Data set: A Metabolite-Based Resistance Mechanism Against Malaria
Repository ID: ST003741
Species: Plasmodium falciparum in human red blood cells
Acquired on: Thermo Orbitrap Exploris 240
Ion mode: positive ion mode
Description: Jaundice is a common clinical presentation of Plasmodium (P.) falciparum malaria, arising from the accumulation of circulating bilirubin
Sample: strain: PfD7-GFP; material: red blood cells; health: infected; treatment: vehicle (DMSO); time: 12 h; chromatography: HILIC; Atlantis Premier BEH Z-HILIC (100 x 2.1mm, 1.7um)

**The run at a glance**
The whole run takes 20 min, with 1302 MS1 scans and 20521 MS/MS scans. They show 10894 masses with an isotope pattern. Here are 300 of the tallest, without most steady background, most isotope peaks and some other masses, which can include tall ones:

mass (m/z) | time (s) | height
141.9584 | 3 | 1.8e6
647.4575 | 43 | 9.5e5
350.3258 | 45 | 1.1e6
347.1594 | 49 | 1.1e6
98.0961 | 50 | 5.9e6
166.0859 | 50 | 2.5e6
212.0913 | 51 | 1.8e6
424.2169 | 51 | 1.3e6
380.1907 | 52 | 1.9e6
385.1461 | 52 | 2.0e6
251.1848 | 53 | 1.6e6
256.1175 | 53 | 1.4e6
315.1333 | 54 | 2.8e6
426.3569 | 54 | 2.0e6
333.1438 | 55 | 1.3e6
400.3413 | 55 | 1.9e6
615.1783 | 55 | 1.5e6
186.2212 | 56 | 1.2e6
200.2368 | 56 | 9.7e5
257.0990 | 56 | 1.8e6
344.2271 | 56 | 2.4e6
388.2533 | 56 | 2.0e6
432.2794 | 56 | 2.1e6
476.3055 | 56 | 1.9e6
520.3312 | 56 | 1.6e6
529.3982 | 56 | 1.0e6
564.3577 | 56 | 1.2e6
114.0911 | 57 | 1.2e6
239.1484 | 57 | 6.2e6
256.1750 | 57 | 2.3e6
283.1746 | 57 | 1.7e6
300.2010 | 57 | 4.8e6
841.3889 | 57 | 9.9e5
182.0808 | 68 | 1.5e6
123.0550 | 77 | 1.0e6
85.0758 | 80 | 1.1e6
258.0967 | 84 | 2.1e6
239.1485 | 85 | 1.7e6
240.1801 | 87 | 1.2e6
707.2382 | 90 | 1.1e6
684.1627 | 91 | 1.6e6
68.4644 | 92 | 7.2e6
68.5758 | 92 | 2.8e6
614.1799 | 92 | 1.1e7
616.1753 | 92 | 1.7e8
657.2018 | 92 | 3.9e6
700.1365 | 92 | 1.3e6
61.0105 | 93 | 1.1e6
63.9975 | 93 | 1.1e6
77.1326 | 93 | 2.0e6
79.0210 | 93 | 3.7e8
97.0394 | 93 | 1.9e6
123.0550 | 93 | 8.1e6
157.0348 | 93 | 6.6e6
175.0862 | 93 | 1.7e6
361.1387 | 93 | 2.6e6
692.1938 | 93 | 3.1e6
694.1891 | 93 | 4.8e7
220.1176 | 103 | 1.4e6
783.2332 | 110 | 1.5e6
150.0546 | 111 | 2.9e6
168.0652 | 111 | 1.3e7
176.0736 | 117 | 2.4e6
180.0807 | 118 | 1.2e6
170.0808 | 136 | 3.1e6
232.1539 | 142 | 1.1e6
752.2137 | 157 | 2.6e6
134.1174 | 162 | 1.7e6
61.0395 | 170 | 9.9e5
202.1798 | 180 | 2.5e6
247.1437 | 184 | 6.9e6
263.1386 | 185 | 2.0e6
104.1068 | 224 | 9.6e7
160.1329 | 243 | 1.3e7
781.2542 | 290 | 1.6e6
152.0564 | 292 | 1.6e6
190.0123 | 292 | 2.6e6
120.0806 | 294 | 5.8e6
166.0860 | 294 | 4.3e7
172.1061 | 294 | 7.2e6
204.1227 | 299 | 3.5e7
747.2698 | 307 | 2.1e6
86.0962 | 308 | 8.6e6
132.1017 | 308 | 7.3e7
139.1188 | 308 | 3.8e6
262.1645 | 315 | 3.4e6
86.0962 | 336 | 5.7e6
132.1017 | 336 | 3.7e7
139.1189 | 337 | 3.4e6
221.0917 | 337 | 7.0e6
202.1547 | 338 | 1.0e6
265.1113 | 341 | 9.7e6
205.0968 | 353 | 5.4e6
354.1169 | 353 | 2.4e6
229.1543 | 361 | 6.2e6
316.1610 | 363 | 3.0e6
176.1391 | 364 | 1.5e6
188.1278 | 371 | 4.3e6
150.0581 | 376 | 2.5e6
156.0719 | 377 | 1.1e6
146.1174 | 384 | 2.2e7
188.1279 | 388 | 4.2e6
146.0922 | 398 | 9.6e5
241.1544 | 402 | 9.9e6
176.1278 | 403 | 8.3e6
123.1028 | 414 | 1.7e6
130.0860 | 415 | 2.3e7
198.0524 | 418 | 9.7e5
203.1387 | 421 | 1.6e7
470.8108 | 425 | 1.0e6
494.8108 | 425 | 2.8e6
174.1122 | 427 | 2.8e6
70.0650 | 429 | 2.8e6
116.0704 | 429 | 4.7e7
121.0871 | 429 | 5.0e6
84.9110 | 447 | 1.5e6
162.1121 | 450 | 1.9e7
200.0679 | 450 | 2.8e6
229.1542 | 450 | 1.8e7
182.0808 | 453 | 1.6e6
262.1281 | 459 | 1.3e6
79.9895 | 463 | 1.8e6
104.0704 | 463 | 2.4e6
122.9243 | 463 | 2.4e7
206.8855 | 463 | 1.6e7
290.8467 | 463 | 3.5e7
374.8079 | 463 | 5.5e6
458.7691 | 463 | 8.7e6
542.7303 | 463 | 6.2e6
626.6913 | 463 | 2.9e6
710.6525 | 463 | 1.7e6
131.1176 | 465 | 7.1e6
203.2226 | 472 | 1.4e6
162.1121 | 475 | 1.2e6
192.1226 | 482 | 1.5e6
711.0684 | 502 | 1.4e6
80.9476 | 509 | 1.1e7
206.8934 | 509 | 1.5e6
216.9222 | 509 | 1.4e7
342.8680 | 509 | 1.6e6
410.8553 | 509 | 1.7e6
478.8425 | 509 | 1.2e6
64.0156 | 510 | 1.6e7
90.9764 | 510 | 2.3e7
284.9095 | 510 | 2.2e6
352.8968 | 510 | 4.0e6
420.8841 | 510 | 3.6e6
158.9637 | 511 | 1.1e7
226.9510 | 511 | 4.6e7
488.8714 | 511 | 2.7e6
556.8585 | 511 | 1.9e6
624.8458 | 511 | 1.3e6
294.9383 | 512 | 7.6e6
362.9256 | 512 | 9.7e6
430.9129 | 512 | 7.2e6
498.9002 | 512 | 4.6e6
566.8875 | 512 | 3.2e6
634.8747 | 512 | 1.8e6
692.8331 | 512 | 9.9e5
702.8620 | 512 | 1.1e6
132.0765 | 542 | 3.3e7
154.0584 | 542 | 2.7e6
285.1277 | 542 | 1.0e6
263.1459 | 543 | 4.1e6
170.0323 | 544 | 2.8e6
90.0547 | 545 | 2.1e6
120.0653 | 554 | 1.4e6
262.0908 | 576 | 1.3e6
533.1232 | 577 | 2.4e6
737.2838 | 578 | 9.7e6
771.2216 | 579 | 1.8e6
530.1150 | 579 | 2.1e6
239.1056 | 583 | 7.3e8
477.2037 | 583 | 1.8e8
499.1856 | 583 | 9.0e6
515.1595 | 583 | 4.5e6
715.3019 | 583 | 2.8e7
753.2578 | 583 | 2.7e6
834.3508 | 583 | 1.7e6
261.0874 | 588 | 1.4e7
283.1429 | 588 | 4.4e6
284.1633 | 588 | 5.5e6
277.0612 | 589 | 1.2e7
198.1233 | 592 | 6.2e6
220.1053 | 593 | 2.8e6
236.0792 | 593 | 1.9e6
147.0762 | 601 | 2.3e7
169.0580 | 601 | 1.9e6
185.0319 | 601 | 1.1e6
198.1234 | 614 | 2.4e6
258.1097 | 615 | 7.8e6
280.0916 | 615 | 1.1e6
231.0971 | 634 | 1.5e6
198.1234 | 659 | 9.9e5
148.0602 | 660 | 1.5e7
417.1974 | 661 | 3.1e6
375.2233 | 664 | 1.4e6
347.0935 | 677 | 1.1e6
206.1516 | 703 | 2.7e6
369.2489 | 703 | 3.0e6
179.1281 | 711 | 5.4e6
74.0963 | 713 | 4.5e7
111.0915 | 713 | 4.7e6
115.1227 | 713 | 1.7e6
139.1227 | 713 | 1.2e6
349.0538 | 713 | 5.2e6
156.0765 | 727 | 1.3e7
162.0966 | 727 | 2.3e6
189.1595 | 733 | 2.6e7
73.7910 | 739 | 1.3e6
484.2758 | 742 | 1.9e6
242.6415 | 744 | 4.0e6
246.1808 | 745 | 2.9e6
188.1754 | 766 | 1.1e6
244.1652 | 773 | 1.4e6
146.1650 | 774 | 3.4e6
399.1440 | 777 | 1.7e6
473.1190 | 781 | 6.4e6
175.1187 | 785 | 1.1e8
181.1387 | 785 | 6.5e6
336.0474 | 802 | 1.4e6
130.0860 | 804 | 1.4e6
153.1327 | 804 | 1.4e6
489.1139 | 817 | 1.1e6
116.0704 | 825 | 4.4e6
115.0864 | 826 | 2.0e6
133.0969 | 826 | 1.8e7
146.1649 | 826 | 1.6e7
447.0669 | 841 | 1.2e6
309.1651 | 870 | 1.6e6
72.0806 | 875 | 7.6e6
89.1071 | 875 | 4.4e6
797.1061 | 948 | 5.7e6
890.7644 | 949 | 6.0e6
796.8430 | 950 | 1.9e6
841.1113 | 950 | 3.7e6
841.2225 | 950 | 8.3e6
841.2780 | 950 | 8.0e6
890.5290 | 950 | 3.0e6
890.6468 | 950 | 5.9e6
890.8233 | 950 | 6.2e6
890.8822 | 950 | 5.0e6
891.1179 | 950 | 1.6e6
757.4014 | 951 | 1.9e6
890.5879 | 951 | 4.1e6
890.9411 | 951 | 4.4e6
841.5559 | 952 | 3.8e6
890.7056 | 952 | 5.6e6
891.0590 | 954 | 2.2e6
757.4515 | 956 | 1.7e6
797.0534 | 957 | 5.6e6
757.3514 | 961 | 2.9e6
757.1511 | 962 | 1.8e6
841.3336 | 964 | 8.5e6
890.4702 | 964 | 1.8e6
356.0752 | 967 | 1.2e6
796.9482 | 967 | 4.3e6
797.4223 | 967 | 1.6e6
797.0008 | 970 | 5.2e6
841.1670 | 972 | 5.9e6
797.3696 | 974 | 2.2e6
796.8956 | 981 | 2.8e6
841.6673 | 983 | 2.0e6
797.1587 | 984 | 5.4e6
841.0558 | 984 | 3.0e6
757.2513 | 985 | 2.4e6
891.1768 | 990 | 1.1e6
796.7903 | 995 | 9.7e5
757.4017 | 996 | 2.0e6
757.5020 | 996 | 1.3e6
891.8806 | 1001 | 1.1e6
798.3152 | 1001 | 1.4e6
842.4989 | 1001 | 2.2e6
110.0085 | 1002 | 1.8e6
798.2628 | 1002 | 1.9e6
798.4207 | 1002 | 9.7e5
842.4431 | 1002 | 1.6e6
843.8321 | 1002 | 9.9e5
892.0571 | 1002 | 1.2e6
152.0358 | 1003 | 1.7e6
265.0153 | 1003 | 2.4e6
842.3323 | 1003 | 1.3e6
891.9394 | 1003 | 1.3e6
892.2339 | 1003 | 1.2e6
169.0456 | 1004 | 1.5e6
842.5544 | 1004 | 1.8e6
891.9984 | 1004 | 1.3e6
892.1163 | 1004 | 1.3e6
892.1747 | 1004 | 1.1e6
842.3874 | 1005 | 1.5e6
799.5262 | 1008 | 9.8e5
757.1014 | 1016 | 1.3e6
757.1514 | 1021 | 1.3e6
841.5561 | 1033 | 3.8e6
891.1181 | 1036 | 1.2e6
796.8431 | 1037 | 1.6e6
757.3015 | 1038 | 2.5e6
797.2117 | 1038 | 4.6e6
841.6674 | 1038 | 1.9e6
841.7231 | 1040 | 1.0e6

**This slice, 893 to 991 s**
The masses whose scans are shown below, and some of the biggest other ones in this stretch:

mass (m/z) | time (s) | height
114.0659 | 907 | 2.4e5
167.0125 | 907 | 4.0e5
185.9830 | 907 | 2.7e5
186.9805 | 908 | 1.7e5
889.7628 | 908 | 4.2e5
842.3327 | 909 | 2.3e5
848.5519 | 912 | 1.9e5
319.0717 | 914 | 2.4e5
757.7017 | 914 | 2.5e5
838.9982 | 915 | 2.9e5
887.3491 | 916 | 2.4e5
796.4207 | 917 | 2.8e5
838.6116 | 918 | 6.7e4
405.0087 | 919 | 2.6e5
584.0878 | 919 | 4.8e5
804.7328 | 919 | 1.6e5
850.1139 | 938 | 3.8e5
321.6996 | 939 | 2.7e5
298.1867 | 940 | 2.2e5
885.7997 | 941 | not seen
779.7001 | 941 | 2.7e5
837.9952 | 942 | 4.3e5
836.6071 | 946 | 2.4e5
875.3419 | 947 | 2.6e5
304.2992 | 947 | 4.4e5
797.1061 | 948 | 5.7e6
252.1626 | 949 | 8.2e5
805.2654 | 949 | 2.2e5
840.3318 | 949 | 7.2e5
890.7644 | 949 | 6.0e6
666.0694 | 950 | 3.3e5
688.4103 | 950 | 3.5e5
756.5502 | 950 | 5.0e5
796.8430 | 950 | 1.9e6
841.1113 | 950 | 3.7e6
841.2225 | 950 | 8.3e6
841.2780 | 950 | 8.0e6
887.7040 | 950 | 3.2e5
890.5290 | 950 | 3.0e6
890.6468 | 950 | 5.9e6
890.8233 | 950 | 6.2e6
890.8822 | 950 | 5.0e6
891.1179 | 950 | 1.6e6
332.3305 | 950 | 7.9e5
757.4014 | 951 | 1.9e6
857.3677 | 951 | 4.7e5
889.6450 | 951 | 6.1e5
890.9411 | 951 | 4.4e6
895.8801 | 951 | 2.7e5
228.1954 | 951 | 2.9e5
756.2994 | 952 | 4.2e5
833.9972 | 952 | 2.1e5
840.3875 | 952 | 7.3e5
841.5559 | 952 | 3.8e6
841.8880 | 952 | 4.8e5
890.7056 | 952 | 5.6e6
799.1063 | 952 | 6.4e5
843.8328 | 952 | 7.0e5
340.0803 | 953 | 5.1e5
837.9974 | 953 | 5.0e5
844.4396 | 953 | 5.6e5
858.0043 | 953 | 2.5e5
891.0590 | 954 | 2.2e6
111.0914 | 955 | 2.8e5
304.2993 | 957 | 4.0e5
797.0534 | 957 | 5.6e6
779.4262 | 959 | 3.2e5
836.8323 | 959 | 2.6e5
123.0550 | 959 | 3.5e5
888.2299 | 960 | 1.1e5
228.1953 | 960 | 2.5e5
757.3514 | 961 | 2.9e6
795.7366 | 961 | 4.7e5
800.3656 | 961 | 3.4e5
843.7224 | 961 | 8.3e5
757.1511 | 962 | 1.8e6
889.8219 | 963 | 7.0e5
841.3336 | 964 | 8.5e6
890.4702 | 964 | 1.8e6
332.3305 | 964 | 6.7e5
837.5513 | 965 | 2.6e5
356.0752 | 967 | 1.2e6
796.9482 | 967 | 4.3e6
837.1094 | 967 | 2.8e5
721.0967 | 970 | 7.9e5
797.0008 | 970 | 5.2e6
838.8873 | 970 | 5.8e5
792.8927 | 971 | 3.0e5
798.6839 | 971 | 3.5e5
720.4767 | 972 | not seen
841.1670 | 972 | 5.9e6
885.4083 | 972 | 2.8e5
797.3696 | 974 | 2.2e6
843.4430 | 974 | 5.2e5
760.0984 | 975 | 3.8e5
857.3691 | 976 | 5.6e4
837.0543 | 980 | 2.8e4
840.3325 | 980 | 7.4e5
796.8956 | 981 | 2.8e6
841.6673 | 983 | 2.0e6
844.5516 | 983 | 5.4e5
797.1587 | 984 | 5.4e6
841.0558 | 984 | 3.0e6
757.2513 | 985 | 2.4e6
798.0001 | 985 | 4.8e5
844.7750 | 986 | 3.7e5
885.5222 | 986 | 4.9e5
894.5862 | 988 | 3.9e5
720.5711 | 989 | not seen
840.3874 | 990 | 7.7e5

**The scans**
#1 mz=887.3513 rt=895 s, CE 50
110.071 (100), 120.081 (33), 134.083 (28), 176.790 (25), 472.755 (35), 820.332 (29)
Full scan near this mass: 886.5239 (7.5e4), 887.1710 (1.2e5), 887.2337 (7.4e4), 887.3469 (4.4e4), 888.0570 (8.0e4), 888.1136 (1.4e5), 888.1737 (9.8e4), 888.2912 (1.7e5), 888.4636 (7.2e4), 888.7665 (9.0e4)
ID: Fragments with one fitting formula: 120.081 C8H10N+, 110.071 C5H8N3+. Possible markers: 120.081 (phenylalanine immonium), 110.071 (histidine immonium). No formula scored well. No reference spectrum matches. The spectrum may be mixed.

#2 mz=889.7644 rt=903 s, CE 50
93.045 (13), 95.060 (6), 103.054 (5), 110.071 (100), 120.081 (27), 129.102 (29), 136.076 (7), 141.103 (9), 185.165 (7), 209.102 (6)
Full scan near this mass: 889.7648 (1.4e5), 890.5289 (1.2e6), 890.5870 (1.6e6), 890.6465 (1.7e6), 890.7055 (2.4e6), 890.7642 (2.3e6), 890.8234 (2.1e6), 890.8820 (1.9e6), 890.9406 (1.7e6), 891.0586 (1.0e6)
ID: Fragments with one fitting formula: 141.103 C7H13N2O+, 136.076 C8H10NO+, 129.102 C6H13N2O+, 120.081 C8H10N+, 110.071 C5H8N3+, 95.060 C5H7N2+, 93.045 C5H5N2+. Possible markers: 120.081 (phenylalanine immonium), 110.071 (histidine immonium). No formula scored well. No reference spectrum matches. The spectrum may be mixed.

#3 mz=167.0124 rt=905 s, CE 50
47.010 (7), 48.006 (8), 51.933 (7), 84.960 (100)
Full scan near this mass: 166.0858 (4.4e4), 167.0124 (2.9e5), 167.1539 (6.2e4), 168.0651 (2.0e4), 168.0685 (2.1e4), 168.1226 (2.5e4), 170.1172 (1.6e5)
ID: Reads as inorganic or metal-containing ion.

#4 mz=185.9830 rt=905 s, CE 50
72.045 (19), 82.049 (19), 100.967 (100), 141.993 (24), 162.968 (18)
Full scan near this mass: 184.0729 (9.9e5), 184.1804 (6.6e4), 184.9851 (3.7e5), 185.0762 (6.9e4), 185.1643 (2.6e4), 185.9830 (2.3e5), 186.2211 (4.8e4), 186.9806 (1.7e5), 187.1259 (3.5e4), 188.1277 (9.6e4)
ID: Reads as inorganic or metal-containing ion. This scan alone may not settle the call.

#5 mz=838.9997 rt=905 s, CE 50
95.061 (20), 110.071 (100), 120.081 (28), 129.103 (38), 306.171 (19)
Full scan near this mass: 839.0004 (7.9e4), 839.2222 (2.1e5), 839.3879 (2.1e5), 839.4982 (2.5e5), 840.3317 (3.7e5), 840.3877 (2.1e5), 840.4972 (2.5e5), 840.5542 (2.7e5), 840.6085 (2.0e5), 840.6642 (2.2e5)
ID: Fragments with one fitting formula: 129.103 C6H13N2O+, 120.081 C8H10N+. Possible markers: 120.081 (phenylalanine immonium). No formula scored well. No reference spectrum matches. The spectrum may be mixed.

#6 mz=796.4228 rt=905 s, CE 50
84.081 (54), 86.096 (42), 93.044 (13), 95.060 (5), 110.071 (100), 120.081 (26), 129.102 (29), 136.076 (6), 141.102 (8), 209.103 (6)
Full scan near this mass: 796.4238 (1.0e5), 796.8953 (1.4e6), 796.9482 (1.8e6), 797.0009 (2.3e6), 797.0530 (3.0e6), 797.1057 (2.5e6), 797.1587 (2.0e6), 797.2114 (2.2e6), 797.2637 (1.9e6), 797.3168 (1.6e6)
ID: Fragments with one fitting formula: 141.102 C7H13N2O+, 136.076 C8H10NO+, 129.102 C6H13N2O+, 120.081 C8H10N+, 110.071 C5H8N3+, 95.060 C5H7N2+, 93.044 C5H5N2+, 86.096 C5H12N+, 84.081 C5H10N+. Possible markers: 120.081 (phenylalanine immonium), 110.071 (histidine immonium), 86.096 (leucine or isoleucine immonium). No formula scored well. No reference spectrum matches. The spectrum may be mixed.

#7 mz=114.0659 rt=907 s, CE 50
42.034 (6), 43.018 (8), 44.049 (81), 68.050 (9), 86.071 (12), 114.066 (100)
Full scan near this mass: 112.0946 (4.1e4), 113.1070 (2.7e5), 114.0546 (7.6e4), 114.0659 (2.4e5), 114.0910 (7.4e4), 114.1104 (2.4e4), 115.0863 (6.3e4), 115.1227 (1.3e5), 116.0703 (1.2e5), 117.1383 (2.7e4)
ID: [M+H]+ of C4H7N3O, probably Creatinine, CN1CC(=O)NC1=N.
Peak formulas, by exact mass:
114.066 C4H8N3O+ precursor
86.071 C3H8N3+ loss of CO
44.049 C2H6N+ loss of C2H2N2O
43.018 C2H3O+ loss of C2H5N3
42.034 C2H4N+ loss of C2H4N2O
Candidates for C4H7N3O [M+H]+, with the chance of each:
Creatinine, CN1CC(=O)NC1=N (85%)
none of these (15%)

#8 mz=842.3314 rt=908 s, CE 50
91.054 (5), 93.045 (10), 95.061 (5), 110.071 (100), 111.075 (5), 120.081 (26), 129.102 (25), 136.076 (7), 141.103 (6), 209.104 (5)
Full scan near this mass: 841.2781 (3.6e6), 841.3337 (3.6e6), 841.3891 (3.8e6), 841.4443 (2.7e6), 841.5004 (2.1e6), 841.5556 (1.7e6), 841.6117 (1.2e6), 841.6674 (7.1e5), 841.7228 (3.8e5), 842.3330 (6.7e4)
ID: Fragments with one fitting formula: 141.103 C7H13N2O+, 136.076 C8H10NO+, 129.102 C6H13N2O+, 120.081 C8H10N+, 110.071 C5H8N3+, 95.061 C5H7N2+, 93.045 C5H5N2+. Possible markers: 120.081 (phenylalanine immonium), 110.071 (histidine immonium). No formula scored well. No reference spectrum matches. The spectrum may be mixed.

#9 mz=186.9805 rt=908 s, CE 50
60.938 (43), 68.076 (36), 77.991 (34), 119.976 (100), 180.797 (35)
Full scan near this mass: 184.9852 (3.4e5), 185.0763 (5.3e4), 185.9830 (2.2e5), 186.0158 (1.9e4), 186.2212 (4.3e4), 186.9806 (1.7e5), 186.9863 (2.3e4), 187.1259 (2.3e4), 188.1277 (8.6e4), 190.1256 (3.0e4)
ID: Reads as inorganic or metal-containing ion.

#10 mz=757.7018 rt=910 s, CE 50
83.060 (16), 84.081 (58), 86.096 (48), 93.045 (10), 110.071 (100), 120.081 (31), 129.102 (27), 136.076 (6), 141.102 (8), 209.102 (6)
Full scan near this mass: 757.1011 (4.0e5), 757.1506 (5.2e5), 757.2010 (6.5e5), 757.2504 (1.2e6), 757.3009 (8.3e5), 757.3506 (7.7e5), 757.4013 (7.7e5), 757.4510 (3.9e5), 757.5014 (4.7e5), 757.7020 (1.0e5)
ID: Fragments with one fitting formula: 141.102 C7H13N2O+, 136.076 C8H10NO+, 129.102 C6H13N2O+, 120.081 C8H10N+, 110.071 C5H8N3+, 93.045 C5H5N2+, 86.096 C5H12N+, 84.081 C5H10N+, 83.060 C4H7N2+. Possible markers: 120.081 (phenylalanine immonium), 110.071 (histidine immonium), 86.096 (leucine or isoleucine immonium). No formula scored well. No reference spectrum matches. The spectrum may be mixed.

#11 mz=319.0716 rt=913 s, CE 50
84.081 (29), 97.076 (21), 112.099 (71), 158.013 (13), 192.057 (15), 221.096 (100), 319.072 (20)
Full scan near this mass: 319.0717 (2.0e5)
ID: Likely formula C8H19N2O7PS ([M+H]+, ion C8H20N2O7PS+). Class: Organic phosphoric acids and derivatives.
Peak formulas, by exact mass:
319.072 C8H20N2O7PS+ precursor
221.096 C8H17N2O3S+ loss of H3PO4
158.013 C6H7O3P+•
97.076 C5H9N2+
84.081 C5H10N+
Candidates for C8H19N2O7PS [M+H]+, with the chance of each:
O=P(O)(O)OCCN1CCN(CCS(=O)(=O)O)CC1 (in silico) (24%)
none of these (76%)

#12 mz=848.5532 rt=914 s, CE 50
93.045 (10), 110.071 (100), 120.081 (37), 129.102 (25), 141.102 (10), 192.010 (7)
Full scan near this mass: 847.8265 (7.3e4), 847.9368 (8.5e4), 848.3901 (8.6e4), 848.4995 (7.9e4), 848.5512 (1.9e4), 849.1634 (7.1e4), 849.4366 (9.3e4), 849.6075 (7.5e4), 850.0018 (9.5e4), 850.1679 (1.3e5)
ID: Fragments with one fitting formula: 141.102 C7H13N2O+, 129.102 C6H13N2O+, 120.081 C8H10N+, 110.071 C5H8N3+, 93.045 C5H5N2+. Possible markers: 120.081 (phenylalanine immonium), 110.071 (histidine immonium). No formula scored well. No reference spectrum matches. The spectrum may be mixed.

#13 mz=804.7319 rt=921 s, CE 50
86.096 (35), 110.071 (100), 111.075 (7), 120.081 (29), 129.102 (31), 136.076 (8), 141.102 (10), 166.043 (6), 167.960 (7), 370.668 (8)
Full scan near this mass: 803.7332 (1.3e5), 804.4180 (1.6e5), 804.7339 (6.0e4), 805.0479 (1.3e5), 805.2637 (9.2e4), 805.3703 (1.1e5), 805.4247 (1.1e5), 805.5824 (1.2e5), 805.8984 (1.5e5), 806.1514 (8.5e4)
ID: Fragments with one fitting formula: 141.102 C7H13N2O+, 136.076 C8H10NO+, 129.102 C6H13N2O+, 120.081 C8H10N+, 110.071 C5H8N3+, 86.096 C5H12N+. Possible markers: 120.081 (phenylalanine immonium), 110.071 (histidine immonium), 86.096 (leucine or isoleucine immonium). No formula scored well. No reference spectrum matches. The spectrum may be mixed.

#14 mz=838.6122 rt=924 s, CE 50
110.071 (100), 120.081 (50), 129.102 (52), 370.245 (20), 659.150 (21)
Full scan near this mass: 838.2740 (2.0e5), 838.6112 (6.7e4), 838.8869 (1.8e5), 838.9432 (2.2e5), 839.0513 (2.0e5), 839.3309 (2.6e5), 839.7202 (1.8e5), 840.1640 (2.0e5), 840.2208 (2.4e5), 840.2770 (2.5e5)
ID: Fragments with one fitting formula: 129.102 C6H13N2O+, 120.081 C8H10N+, 110.071 C5H8N3+. Possible markers: 120.081 (phenylalanine immonium), 110.071 (histidine immonium). No formula scored well. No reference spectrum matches. The spectrum may be mixed.

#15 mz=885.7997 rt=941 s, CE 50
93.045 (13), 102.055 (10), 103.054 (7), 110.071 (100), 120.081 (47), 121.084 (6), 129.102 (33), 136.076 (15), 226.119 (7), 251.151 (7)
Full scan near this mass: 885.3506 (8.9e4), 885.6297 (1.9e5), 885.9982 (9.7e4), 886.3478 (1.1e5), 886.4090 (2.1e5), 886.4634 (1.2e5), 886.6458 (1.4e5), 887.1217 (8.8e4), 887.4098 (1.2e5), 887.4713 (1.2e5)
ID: Fragments with one fitting formula: 136.076 C8H10NO+, 129.102 C6H13N2O+, 120.081 C8H10N+, 110.071 C5H8N3+, 103.054 C8H7+, 102.055 C4H8NO2+, 93.045 C5H5N2+. Possible markers: 136.076 (tyrosine immonium), 120.081 (phenylalanine immonium), 110.071 (histidine immonium). No formula scored well. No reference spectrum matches.

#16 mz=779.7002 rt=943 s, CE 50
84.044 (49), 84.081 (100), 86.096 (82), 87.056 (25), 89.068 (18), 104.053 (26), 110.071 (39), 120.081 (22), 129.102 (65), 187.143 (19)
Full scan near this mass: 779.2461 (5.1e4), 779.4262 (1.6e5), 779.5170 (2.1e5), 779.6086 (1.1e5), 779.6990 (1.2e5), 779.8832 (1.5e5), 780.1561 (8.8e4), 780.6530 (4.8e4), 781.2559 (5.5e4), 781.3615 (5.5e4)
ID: Fragments with one fitting formula: 129.102 C6H13N2O+, 120.081 C8H10N+, 110.071 C5H8N3+, 87.056 C3H7N2O+, 86.096 C5H12N+, 84.081 C5H10N+, 84.044 C4H6NO+. Possible markers: 120.081 (phenylalanine immonium), 110.071 (histidine immonium), 86.096 (leucine or isoleucine immonium). No formula scored well. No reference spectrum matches. The spectrum may be mixed.

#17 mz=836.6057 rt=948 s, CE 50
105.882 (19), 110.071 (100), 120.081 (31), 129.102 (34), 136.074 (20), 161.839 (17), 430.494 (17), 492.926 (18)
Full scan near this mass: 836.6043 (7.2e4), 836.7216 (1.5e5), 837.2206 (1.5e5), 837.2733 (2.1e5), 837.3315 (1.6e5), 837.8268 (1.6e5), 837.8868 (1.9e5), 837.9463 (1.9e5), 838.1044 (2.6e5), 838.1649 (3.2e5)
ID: Fragments with one fitting formula: 129.102 C6H13N2O+, 120.081 C8H10N+, 110.071 C5H8N3+. Possible markers: 120.081 (phenylalanine immonium), 110.071 (histidine immonium). No formula scored well. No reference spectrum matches. The spectrum may be mixed.

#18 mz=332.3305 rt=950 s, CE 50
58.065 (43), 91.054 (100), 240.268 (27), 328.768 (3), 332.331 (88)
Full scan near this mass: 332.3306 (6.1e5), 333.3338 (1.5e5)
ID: Benzyl-dimethyl-tetradecylammonium, CCCCCCCCCCCCCC[N+](C)(C)Cc1ccccc1 or a close isomer (C23H42N, [M]+). Class: Benzene and substituted derivatives.
Peak formulas, by exact mass:
332.331 C23H42N+ precursor
240.268 C16H34N+ loss of C7H8
91.054 C7H7+
58.065 C3H8N+

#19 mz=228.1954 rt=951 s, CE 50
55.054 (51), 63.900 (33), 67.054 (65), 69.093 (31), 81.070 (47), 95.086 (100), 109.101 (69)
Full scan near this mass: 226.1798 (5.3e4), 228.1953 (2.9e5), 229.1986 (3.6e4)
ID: Composition C13H26NO2+; not identified further.
Peak formulas, by exact mass:
109.101 C8H13+
95.086 C7H11+
81.070 C6H9+
67.054 C5H7+
55.054 C4H7+

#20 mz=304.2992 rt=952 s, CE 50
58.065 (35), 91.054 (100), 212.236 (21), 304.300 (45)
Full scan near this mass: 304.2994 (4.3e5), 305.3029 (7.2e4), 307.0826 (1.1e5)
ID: Benzododecinium, CCCCCCCCCCCC[N+](C)(C)Cc1ccccc1 or a close isomer (C21H38N, [M]+). Class: Benzene and substituted derivatives.
Peak formulas, by exact mass:
304.300 C21H38N+ precursor
212.236 C14H30N+ loss of C7H8
91.054 C7H7+
58.065 C3H8N+

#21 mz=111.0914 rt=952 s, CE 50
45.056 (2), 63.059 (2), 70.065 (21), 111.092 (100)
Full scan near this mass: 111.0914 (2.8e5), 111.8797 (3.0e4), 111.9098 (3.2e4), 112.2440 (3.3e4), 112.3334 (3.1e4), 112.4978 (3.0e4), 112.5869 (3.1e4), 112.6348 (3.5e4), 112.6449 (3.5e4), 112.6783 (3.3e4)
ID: Composition C6H11N2+; not identified further.
Peak formulas, by exact mass:
111.092 C6H11N2+ precursor
70.065 C4H8N+ loss of C2H3N

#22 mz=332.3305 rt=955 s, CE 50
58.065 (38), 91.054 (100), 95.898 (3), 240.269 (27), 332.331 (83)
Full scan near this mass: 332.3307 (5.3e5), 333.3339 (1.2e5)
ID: Benzyl-dimethyl-tetradecylammonium, CCCCCCCCCCCCCC[N+](C)(C)Cc1ccccc1 or a close isomer (C23H42N, [M]+). Class: Benzene and substituted derivatives.
Peak formulas, by exact mass:
332.331 C23H42N+ precursor
240.269 C16H34N+ loss of C7H8
91.054 C7H7+
58.065 C3H8N+

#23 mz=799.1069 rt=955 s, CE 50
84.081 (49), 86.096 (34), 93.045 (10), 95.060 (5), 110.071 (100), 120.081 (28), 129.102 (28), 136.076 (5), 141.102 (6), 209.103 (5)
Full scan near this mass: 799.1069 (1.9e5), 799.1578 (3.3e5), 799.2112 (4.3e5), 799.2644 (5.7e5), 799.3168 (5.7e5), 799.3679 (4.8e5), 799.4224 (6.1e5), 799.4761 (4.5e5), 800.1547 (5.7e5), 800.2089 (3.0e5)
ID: Fragments with one fitting formula: 141.102 C7H13N2O+, 129.102 C6H13N2O+, 120.081 C8H10N+, 110.071 C5H8N3+, 93.045 C5H5N2+, 86.096 C5H12N+, 84.081 C5H10N+. Possible markers: 120.081 (phenylalanine immonium), 110.071 (histidine immonium), 86.096 (leucine or isoleucine immonium). No formula scored well. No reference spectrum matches. The spectrum may be mixed.

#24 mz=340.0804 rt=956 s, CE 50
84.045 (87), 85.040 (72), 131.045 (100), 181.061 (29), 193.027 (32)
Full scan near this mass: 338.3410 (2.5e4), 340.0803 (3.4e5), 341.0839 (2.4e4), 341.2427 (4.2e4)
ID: Best ion formula, uncertain: C10H18N3O8S+.
Peak formulas, by exact mass:
193.027 C5H9N2O4S+
181.061 C8H9N2O3+
131.045 C4H7N2O3+
85.040 C3H5N2O+
84.045 C4H6NO+
Candidates for C10H17N3O8S [M+H]+, with the chance of each:
NC(CCC(=O)NC(CS(=O)O)C(=O)NCC(=O)O)C(=O)O (36%)
none of these (64%)

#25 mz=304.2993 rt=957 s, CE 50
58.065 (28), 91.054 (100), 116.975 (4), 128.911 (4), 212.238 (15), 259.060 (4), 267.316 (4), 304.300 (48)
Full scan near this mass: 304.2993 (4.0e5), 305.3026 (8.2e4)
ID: Benzododecinium, CCCCCCCCCCCC[N+](C)(C)Cc1ccccc1 or a close isomer (C21H38N, [M]+). Class: Benzene and substituted derivatives.
Peak formulas, by exact mass:
304.300 C21H38N+ precursor
212.238 C14H30N+ loss of C7H8
91.054 C7H7+
58.065 C3H8N+

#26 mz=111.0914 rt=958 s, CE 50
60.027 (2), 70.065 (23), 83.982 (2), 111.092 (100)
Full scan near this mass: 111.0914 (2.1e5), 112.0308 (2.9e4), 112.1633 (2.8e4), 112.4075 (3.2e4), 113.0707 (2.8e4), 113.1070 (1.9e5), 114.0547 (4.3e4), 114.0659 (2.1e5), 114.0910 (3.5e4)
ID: Composition C6H11N2+; not identified further.
Peak formulas, by exact mass:
111.092 C6H11N2+ precursor
70.065 C4H8N+ loss of C2H3N

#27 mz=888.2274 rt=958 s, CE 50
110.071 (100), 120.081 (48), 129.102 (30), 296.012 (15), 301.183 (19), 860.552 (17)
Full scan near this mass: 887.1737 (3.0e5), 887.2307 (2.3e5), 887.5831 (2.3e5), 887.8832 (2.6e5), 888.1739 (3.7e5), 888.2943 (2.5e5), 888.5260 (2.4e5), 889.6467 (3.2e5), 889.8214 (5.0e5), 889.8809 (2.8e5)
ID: Fragments with one fitting formula: 129.102 C6H13N2O+, 120.081 C8H10N+, 110.071 C5H8N3+. Possible markers: 120.081 (phenylalanine immonium), 110.071 (histidine immonium). No formula scored well. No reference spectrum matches.

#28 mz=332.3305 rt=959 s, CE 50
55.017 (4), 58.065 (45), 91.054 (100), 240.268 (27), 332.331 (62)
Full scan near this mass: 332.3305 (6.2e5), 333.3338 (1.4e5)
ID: Benzyl-dimethyl-tetradecylammonium, CCCCCCCCCCCCCC[N+](C)(C)Cc1ccccc1 or a close isomer (C23H42N, [M]+).
Peak formulas, by exact mass:
332.331 C23H42N+ precursor
240.268 C16H34N+ loss of C7H8
91.054 C7H7+
58.065 C3H8N+

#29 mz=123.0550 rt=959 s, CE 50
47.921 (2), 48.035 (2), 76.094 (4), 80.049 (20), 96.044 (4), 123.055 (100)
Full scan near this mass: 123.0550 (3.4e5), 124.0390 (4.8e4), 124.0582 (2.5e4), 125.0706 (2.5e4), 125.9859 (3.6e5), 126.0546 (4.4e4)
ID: Likely formula C6H6N2O ([M+H]+, ion C6H7N2O+).
Peak formulas, by exact mass:
123.055 C6H7N2O+ precursor
96.044 C5H6NO+ loss of HCN
80.049 C5H6N+ loss of HNCO
Candidates for C6H6N2O [M+H]+, with the chance of each:
Nicotinamide, NC(=O)c1cccnc1 (49%)
Isonicotinamide, NC(=O)c1ccncc1 (31%)
none of these (20%)

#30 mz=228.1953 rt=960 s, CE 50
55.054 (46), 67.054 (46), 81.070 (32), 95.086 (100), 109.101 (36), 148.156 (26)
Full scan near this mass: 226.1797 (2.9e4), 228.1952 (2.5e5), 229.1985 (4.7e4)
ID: Composition C13H26NO2+; not identified further.
Peak formulas, by exact mass:
109.101 C8H13+
95.086 C7H11+
81.070 C6H9+
67.054 C5H7+
55.054 C4H7+

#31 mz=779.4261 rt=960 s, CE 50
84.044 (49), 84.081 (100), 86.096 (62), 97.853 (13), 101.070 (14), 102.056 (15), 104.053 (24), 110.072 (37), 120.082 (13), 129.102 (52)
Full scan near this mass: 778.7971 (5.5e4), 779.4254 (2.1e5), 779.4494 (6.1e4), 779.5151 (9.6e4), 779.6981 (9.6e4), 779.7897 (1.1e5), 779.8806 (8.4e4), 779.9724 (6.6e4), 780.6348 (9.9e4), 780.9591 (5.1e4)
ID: Fragments with one fitting formula: 129.102 C6H13N2O+, 110.072 C5H8N3+, 86.096 C5H12N+, 84.081 C5H10N+, 84.044 C4H6NO+. Possible markers: 110.072 (histidine immonium), 86.096 (leucine or isoleucine immonium), 84.081 (lysine or pipecolate immonium). No formula scored well. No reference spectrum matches. The spectrum may be mixed.

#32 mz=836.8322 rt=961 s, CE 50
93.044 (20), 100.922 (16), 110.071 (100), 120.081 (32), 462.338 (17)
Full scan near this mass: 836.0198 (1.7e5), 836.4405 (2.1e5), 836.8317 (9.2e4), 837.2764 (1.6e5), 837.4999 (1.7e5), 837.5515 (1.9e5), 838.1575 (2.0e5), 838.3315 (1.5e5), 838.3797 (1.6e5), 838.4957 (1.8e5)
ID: Fragments with one fitting formula: 120.081 C8H10N+, 110.071 C5H8N3+, 93.044 C5H5N2+. Possible markers: 120.081 (phenylalanine immonium), 110.071 (histidine immonium). No formula scored well. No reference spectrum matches. The spectrum may be mixed.

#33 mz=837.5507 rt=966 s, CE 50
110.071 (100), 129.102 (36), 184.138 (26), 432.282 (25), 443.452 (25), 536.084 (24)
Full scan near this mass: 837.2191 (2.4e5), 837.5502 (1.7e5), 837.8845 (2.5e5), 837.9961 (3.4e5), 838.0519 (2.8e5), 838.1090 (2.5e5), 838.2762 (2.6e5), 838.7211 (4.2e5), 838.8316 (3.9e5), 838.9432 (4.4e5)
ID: Fragments with one fitting formula: 129.102 C6H13N2O+, 110.071 C5H8N3+. Possible markers: 110.071 (histidine immonium). No formula scored well. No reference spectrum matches. The spectrum may be mixed.

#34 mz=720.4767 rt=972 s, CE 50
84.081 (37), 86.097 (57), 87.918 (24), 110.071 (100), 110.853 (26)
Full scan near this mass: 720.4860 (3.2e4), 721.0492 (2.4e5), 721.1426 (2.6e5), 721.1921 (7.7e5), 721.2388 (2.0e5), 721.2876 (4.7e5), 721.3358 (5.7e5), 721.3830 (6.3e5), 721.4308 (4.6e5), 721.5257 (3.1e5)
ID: Fragments with one fitting formula: 110.071 C5H8N3+, 86.097 C5H12N+, 84.081 C5H10N+. Possible markers: 110.071 (histidine immonium), 86.097 (leucine or isoleucine immonium), 84.081 (lysine or pipecolate immonium). No formula scored well. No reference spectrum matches.

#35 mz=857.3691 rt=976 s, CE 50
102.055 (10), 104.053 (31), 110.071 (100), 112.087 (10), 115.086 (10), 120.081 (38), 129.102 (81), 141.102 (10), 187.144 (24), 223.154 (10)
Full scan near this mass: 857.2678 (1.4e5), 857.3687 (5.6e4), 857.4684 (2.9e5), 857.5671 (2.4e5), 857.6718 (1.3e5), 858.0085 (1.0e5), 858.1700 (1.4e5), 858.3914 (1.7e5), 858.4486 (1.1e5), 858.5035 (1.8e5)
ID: Fragments with one fitting formula: 141.102 C7H13N2O+, 129.102 C6H13N2O+, 115.086 C5H11N2O+, 112.087 C5H10N3+, 110.071 C5H8N3+, 102.055 C4H8NO2+. Possible markers: 110.071 (histidine immonium). No formula scored well. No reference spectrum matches. The spectrum may be mixed.

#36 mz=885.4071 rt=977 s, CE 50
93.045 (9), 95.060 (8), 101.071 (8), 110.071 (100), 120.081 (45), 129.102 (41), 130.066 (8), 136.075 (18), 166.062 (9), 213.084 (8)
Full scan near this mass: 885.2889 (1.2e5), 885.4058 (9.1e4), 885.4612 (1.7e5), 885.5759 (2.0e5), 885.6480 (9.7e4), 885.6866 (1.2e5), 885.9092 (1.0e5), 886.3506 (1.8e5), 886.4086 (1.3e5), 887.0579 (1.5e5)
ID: Fragments with one fitting formula: 136.075 C8H10NO+, 129.102 C6H13N2O+, 120.081 C8H10N+, 110.071 C5H8N3+, 101.071 C4H9N2O+, 95.060 C5H7N2+, 93.045 C5H5N2+. Possible markers: 136.075 (tyrosine immonium), 120.081 (phenylalanine immonium), 110.071 (histidine immonium). No formula scored well. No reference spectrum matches. The spectrum may be mixed.

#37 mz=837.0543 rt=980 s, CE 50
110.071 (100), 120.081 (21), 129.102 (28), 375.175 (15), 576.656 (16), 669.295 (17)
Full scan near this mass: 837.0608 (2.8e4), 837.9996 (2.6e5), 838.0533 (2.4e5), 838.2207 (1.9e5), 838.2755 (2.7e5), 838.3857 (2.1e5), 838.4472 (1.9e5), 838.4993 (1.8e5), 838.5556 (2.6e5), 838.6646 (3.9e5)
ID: Fragments with one fitting formula: 129.102 C6H13N2O+, 120.081 C8H10N+, 110.071 C5H8N3+. Possible markers: 120.081 (phenylalanine immonium), 110.071 (histidine immonium). No formula scored well. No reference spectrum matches. The spectrum may be mixed.

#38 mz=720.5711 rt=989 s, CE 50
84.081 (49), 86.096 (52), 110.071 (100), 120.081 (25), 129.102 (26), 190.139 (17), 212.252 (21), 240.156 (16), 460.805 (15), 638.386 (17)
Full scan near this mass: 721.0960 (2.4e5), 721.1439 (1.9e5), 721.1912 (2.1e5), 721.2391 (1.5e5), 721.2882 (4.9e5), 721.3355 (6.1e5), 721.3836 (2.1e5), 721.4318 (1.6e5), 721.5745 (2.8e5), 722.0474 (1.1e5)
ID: Fragments with one fitting formula: 129.102 C6H13N2O+, 120.081 C8H10N+, 110.071 C5H8N3+, 86.096 C5H12N+, 84.081 C5H10N+. Possible markers: 120.081 (phenylalanine immonium), 110.071 (histidine immonium), 86.096 (leucine or isoleucine immonium). No formula scored well. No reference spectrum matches.

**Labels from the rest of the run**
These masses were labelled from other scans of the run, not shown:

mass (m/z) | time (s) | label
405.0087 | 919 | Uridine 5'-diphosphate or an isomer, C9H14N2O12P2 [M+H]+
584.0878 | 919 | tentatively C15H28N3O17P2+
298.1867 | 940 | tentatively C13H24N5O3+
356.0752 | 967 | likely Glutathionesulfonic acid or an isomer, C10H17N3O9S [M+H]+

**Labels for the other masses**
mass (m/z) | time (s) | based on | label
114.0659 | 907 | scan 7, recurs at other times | likely Creatinine, C4H7N3O [M+H]+ (perhaps background, or a peak's tail)
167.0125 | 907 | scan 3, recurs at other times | probably an inorganic or metal-containing ion (perhaps background, or a peak's tail)
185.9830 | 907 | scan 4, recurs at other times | probably an inorganic or metal-containing ion (perhaps background, or a peak's tail)
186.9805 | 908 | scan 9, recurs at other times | probably an inorganic or metal-containing ion (perhaps background, or a peak's tail)
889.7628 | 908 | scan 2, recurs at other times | unlabelled (perhaps background, or a peak's tail)
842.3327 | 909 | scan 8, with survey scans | probably an isotope peak of 842.0011
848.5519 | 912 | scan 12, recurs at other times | unlabelled (perhaps background, or a peak's tail)
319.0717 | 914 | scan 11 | probably C8H19N2O7PS [M+H]+
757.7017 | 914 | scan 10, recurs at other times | unlabelled (perhaps background, or a peak's tail)
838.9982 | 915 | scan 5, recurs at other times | unlabelled (perhaps background, or a peak's tail)
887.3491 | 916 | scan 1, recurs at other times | unlabelled (perhaps background, or a peak's tail)
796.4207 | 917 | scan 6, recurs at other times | unlabelled (perhaps background, or a peak's tail)
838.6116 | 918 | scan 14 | unlabelled
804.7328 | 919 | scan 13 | unlabelled
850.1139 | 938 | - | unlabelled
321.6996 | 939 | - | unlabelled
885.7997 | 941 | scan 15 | unlabelled
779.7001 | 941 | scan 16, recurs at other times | unlabelled (perhaps background, or a peak's tail)
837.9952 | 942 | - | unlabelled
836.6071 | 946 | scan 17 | unlabelled
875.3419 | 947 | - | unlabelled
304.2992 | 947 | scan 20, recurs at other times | Benzododecinium or an isomer, C21H38N [M]+, usually a lab contaminant (perhaps background, or a peak's tail)
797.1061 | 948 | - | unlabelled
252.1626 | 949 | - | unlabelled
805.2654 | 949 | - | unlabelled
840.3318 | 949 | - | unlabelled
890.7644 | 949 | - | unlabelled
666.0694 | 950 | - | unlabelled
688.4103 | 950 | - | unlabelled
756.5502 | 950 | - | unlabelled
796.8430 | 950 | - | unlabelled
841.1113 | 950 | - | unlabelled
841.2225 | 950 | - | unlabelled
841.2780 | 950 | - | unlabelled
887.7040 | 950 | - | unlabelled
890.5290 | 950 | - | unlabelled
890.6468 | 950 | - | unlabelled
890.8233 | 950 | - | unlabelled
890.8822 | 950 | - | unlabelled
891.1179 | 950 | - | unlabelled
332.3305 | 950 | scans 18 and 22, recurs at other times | Benzyl-dimethyl-tetradecylammonium or an isomer, C23H42N [M]+, usually a lab contaminant (perhaps background, or a peak's tail)
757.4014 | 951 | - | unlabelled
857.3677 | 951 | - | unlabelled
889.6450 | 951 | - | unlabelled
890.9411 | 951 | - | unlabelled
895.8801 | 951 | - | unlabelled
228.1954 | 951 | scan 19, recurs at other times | C13H26NO2+ (perhaps background, or a peak's tail)
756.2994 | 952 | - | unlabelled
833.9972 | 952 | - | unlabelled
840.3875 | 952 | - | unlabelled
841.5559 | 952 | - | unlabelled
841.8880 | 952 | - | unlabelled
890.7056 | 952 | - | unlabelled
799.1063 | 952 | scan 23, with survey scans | probably an isotope peak of 797.1061
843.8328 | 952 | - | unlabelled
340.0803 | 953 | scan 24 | tentatively C10H18N3O8S+
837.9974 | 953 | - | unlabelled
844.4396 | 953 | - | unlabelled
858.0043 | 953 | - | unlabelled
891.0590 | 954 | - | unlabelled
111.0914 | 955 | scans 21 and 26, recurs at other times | C6H11N2+ (perhaps background, or a peak's tail)
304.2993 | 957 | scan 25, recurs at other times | Benzododecinium or an isomer, C21H38N [M]+, usually a lab contaminant (perhaps background, or a peak's tail)
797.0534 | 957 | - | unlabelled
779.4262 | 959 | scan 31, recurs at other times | unlabelled (perhaps background, or a peak's tail)
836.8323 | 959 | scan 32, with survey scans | probably an isotope peak of 836.4964
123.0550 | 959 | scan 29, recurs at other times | probably C6H6N2O [M+H]+ (perhaps background, or a peak's tail)
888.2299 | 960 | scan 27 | unlabelled
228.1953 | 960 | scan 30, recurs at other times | C13H26NO2+ (perhaps background, or a peak's tail)
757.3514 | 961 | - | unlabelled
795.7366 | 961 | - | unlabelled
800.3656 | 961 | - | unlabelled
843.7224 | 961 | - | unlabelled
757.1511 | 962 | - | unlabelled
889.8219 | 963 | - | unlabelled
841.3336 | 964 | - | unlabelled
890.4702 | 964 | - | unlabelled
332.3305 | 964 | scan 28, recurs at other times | Benzyl-dimethyl-tetradecylammonium or an isomer, C23H42N [M]+, usually a lab contaminant (perhaps background, or a peak's tail)
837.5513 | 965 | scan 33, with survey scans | probably an isotope peak of 837.2185
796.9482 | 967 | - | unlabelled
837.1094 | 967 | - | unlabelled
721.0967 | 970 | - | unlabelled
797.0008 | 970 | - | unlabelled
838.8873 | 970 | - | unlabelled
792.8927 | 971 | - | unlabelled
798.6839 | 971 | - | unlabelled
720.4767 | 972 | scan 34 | unlabelled
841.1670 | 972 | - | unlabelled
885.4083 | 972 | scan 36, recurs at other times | unlabelled (perhaps background, or a peak's tail)
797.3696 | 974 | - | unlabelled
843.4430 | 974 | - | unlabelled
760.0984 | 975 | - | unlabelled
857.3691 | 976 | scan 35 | unlabelled
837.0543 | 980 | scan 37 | unlabelled
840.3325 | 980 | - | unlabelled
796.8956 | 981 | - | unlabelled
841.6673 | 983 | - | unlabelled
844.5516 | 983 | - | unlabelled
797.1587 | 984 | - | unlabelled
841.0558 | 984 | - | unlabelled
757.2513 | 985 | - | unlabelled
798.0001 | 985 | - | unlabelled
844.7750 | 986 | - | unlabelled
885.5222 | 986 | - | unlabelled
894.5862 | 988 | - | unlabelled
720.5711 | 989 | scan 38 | unlabelled
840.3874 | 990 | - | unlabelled